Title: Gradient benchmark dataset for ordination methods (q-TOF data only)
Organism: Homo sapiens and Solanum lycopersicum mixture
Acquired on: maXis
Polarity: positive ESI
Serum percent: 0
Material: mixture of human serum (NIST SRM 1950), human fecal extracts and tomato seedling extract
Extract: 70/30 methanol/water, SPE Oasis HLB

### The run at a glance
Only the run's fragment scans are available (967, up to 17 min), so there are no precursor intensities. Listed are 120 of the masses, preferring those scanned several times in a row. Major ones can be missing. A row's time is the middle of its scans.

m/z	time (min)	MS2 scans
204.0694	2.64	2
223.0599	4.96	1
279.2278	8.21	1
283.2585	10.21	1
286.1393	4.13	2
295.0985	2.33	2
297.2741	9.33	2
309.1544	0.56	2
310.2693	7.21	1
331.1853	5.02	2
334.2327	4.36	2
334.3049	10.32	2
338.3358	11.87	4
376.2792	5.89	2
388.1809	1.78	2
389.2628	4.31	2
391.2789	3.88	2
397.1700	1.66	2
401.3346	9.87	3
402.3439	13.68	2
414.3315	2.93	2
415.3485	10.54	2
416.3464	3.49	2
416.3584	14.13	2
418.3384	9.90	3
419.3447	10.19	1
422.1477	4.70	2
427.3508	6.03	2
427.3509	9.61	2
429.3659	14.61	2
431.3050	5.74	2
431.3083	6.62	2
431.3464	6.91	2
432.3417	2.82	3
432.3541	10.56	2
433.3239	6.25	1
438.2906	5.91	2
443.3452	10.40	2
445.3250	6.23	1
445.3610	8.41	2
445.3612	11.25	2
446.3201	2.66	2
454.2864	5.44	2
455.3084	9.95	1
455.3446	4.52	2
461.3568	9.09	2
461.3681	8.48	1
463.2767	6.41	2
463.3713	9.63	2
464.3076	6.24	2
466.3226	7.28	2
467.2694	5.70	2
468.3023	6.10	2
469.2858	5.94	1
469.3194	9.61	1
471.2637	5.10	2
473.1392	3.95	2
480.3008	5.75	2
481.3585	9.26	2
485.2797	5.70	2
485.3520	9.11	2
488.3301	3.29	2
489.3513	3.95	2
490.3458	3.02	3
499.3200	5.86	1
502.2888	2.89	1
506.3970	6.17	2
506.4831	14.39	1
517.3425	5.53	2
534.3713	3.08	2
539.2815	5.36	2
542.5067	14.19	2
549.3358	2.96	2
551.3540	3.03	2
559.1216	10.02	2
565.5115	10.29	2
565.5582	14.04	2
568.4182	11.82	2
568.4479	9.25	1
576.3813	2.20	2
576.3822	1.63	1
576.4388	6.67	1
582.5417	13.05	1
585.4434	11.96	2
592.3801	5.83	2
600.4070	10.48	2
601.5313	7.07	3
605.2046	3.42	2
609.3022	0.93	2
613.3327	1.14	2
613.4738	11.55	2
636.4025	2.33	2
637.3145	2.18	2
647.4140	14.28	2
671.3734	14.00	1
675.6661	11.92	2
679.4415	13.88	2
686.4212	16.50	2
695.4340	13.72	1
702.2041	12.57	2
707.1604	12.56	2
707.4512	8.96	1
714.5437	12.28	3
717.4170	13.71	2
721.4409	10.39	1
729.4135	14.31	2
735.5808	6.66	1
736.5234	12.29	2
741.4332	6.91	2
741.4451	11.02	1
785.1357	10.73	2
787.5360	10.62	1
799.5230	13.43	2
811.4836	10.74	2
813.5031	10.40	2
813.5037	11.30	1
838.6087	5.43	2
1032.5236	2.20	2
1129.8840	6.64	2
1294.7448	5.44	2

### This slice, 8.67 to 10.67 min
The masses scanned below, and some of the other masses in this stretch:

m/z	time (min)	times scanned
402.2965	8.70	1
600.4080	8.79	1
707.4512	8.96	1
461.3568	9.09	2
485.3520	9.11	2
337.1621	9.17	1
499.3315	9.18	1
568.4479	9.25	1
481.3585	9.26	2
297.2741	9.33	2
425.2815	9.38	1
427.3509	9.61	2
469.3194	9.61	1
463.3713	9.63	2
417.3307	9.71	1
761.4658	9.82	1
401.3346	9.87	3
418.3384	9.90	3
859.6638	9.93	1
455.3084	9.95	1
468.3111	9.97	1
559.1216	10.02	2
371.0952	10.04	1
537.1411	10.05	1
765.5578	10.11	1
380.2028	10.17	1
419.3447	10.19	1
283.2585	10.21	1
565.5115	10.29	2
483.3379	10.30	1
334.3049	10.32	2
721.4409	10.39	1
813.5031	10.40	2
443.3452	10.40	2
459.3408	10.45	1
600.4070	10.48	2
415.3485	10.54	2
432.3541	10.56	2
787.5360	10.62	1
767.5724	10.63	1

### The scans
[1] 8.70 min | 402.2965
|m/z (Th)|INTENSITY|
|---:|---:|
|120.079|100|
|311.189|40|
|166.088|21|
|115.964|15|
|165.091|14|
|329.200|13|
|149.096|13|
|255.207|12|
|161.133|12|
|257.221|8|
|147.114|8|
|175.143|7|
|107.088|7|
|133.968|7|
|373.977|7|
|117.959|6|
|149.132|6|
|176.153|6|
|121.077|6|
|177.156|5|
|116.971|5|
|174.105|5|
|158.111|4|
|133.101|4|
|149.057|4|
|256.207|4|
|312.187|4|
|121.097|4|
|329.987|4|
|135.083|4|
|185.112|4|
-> Best ion formula, uncertain: C25H40NO3+.
Annotated peaks: 120.079 C8H10N+; 133.101 C10H13+; 149.096 C10H13O+; 149.132 C11H17+; 161.133 C12H17+; 165.091 C10H13O2+; 256.207 C18H26N+ (C7H14O3 lost)

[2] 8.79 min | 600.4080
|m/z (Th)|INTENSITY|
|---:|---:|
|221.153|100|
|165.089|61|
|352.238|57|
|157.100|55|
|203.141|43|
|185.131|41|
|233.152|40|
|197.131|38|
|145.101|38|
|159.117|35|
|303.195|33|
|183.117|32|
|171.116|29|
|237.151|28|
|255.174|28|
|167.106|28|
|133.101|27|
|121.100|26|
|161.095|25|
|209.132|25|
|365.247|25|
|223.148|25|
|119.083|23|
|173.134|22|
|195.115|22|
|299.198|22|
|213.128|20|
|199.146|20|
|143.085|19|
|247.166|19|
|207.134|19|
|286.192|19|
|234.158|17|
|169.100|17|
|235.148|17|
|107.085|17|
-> A weak lead: LPC 24:4, C32H58NO7P, [M+H]+. A better scan would help confirm this.
Annotated peaks: 107.085 C8H11+; 121.100 C9H13+; 133.101 C10H13+; 143.085 C11H11+; 145.101 C11H13+; 157.100 C12H13+; 159.117 C12H15+; 161.095 C11H13O+; 165.089 C10H13O2+; 167.106 C10H15O2+; 171.116 C13H15+; 173.134 C13H17+; 183.117 C14H15+; 185.131 C14H17+; 199.146 C15H19+; 203.141 C14H19O+; 213.128 C15H17O+; 221.153 C14H21O2+; 233.152 C15H21O2+; 303.195 C19H27O3+; 365.247 C18H38O5P+

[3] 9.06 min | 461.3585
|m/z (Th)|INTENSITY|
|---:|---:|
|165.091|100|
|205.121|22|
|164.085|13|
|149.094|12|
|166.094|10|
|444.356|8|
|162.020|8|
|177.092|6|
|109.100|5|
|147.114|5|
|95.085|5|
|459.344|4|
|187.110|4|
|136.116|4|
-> C29H49O4+; most likely C29H48O4 as [M+H]+. No structure assigned.
Annotated peaks: 95.085 C7H11+; 109.100 C8H13+; 149.094 C10H13O+; 165.091 C10H13O2+; 177.092 C11H13O2+; 187.110 C13H15O+; 205.121 C13H17O2+

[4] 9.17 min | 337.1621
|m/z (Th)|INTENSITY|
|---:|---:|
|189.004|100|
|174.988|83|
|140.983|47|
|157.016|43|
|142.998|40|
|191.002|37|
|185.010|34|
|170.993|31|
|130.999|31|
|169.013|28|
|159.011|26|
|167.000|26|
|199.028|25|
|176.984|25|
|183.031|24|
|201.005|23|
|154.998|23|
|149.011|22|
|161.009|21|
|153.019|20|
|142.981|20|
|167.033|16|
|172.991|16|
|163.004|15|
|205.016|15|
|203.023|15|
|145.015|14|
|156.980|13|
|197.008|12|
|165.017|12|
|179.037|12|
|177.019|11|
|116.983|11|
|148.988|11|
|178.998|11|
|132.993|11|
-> Likely metal adduct ion.

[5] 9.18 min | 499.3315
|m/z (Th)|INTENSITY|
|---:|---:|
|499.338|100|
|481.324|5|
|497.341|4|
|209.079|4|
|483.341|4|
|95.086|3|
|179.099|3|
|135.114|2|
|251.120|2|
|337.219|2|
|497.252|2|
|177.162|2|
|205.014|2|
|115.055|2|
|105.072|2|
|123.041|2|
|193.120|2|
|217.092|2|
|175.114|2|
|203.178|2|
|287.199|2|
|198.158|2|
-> Best ion formula, uncertain: C24H50O8P+. What was isolated is the M+2 isotope of that ion.

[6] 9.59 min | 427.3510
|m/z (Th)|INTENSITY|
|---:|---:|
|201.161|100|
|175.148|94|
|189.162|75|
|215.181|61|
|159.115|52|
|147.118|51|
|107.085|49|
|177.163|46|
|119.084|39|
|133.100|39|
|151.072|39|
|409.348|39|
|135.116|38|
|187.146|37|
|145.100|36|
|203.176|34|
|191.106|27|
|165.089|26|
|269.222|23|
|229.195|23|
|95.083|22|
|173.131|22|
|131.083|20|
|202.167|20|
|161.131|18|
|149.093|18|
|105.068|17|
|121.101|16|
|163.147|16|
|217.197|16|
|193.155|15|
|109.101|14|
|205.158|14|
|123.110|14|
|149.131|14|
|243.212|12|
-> The ion is C29H47O2+.
Annotated peaks: 107.085 C8H11+; 109.101 C8H13+; 119.084 C9H11+; 121.101 C9H13+; 133.100 C10H13+; 135.116 C10H15+; 145.100 C11H13+; 147.118 C11H15+; 149.131 C11H17+; 161.131 C12H17+; 163.147 C12H19+; 165.089 C10H13O2+; 173.131 C13H17+; 175.148 C13H19+; 177.163 C13H21+; 187.146 C14H19+; 189.162 C14H21+; 191.106 C12H15O2+; 205.158 C14H21O+; 215.181 C16H23+; 217.197 C16H25+; 229.195 C17H25+ (C12H22O2 lost); 243.212 C18H27+ (C11H20O2 lost); 409.348 C29H45O+ (H2O lost)

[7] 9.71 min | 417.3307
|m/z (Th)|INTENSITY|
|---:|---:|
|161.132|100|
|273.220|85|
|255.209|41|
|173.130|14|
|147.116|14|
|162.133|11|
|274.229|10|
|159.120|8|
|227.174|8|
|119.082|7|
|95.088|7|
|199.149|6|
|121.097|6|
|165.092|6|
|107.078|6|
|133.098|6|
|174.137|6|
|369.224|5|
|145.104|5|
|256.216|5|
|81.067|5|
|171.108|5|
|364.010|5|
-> [M+H]+ of C27H44O3; best candidate, uncertain: Tigogenin, CC1CCC2(OC1)OC1CC3C4CCC5CC(O)CCC5(C)C4CCC3(C)C1C2C.
Candidates for C27H44O3 [M+H]+, with the chance of each: 0.56 Tigogenin, CC1CCC2(OC1)OC1CC3C4CCC5CC(O)CCC5(C)C4CCC3(C)C1C2C; 0.10 CC1CCC2(OC1)OC1CC3C4CCC5CCC(O)CC5(C)C4CCC3(C)C1C2C; 0.34 something else
Annotated peaks: 147.116 C11H15+; 161.132 C12H17+; 165.092 C10H13O2+; 199.149 C15H19+; 255.209 C19H27+ (C8H18O3 lost); 273.220 C19H29O+ (C8H16O2 lost)

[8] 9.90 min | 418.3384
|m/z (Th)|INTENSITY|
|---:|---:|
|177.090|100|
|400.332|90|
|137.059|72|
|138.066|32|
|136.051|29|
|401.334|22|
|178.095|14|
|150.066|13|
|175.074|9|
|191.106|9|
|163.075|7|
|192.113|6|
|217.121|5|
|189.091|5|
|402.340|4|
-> Best ion formula, uncertain: C27H45O3+. What was isolated is the M+1 isotope of that ion.

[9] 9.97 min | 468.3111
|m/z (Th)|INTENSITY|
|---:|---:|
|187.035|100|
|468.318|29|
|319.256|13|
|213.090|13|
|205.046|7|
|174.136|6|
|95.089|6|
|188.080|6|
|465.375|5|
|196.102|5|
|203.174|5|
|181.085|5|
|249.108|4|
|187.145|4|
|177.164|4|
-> A weak lead: FA 18:1 amide of tyrosine, C27H43NO4, [M+Na]+. This ion alone may not settle the call.
Annotated peaks: 177.164 C13H21+; 187.035 C9H8NaO3+; 205.046 C9H10NaO4+; 249.108 C12H18NaO4+

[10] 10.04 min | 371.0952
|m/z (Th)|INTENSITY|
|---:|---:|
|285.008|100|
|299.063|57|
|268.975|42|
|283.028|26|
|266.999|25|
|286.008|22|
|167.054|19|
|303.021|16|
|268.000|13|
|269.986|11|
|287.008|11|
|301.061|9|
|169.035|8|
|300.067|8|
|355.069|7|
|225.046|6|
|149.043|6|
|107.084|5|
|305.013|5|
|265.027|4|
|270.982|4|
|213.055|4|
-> Likely siloxane background ion.

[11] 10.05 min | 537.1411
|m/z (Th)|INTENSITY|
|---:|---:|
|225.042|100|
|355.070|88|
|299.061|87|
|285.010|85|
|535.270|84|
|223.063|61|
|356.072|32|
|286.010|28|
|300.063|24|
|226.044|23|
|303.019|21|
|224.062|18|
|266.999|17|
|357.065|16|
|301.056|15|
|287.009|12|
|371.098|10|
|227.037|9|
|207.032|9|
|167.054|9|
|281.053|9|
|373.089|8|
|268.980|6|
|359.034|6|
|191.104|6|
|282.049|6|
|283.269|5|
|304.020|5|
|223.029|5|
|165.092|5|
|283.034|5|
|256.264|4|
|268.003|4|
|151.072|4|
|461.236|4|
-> Likely siloxane background ion.

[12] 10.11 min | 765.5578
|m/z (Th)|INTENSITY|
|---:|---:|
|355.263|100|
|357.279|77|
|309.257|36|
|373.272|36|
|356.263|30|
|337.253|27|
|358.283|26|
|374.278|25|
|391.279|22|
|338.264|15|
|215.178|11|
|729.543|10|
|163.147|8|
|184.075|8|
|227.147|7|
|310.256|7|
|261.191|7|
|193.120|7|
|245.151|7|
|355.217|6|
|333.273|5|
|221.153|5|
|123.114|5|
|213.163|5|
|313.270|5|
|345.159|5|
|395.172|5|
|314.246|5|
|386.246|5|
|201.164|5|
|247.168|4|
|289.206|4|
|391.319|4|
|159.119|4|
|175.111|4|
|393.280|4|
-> Best ion formula, uncertain: C48H77O7+.
Candidates for C48H76O7 [M+H]+, with the chance of each: 0.14 CC(CCC(=O)OC1CCC2(C)C(CCC3C2CC(O)C2(C)C(C(C)CCC(=O)O)CCC32)C1)C1CCC2C3CCC4CC(O)CCC4(C)C3CC(=O)C12C; 0.86 something else
Annotated peaks: 163.147 C12H19+; 175.111 C12H15O+; 193.120 C12H17O2+; 201.164 C15H21+; 213.163 C16H21+; 215.178 C16H23+; 221.153 C14H21O2+; 245.151 C16H21O2+; 247.168 C16H23O2+; 309.257 C23H33+; 313.270 C19H37O3+; 337.253 C24H33O+; 355.263 C24H35O2+; 357.279 C24H37O2+; 373.272 C24H37O3+; 391.319 C25H43O3+; 729.543 C48H73O5+ (2 H2O lost)

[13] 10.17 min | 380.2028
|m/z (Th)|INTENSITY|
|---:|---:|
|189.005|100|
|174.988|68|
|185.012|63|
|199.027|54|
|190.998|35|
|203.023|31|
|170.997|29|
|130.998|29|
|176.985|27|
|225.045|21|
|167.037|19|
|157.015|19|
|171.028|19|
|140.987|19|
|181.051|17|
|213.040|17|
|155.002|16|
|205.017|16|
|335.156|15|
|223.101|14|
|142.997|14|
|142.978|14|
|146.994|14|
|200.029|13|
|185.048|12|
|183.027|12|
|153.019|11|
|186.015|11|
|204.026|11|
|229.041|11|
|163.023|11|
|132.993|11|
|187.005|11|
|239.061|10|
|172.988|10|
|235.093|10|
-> Likely metal adduct ion.

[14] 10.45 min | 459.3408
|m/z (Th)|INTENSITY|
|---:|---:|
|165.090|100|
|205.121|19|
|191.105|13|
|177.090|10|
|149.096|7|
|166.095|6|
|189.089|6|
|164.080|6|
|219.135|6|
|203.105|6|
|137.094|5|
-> C29H47O4+; most likely C29H46O4 as [M+H]+. No structure assigned.
Candidates for C29H46O4 [M+H]+, with the chance of each: 0.13 CC(=CCCC(C)CCCC(C)CCCC1(C)CCc2c(C)c(O)c(C)c(C)c2O1)C(=O)O (in silico); 0.10 Cc1c(C)c2c(c(C=O)c1O)CCC(C)(C(=O)CCC(C)CCCC(C)CCCC(C)C)O2; 0.77 something else
Annotated peaks: 149.096 C10H13O+; 165.090 C10H13O2+; 177.090 C11H13O2+; 189.089 C12H13O2+; 191.105 C12H15O2+; 203.105 C13H15O2+; 205.121 C13H17O2+

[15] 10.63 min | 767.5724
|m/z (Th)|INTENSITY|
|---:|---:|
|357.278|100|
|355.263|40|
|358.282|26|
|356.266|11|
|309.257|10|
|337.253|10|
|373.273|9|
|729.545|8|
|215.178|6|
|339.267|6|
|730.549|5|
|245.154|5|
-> C48H79O7+; most likely C48H78O7 as [M+H]+. No structure assigned. Class: Steroids and steroid derivatives.
Candidates for C48H78O7 [M+H]+, with the chance of each: 0.11 CC(CCC(=O)OC1CCC2(C)C(CCC3C2CC(O)C2(C)C(C(C)CCC(=O)O)CCC32)C1)C1CCC2C3CCC4CC(O)CCC4(C)C3CC(O)C12C; 0.05 CC(CCC(=O)OC1CCC2(C)C(C1)CC(O)C1C2CCC2(C)C(C(C)CCC(=O)O)CCC12)C1CCC2C3C(O)CC4CC(O)CCC4(C)C3CCC12C; 0.84 something else
Annotated peaks: 215.178 C16H23+; 245.154 C16H21O2+; 309.257 C23H33+; 337.253 C24H33O+; 339.267 C24H35O+; 355.263 C24H35O2+; 357.278 C24H37O2+; 373.273 C24H37O3+

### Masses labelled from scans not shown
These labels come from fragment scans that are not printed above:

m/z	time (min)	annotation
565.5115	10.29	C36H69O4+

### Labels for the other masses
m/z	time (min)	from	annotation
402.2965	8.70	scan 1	tentatively C25H40NO3+
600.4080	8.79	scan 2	tentatively LPC 24:4, C32H58NO7P [M+H]+
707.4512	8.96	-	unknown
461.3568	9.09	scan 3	probably C29H48O4 [M+H]+
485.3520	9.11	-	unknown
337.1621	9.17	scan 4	probably a metal adduct ion
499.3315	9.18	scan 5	perhaps an isotope peak of C24H50O8P+
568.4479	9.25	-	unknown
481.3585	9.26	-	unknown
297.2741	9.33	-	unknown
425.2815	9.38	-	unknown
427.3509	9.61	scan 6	C29H47O2+
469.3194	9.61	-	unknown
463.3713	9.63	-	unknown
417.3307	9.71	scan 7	tentatively Tigogenin, C27H44O3 [M+H]+
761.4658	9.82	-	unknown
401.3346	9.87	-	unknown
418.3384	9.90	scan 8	perhaps an isotope peak of C27H45O3+
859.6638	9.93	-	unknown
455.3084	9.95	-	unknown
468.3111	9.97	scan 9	tentatively FA 18:1 amide of tyrosine, C27H43NO4 [M+Na]+
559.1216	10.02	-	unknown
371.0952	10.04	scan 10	probably a siloxane background ion
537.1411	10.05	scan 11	probably a siloxane background ion
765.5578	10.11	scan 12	tentatively C48H77O7+
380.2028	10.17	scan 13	probably a metal adduct ion
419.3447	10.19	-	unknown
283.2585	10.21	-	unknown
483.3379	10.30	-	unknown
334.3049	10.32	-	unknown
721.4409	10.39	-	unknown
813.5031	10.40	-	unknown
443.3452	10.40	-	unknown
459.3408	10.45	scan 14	probably C29H46O4 [M+H]+
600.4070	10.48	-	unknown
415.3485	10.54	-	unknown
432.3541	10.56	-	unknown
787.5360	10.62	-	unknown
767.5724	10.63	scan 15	probably C48H78O7 [M+H]+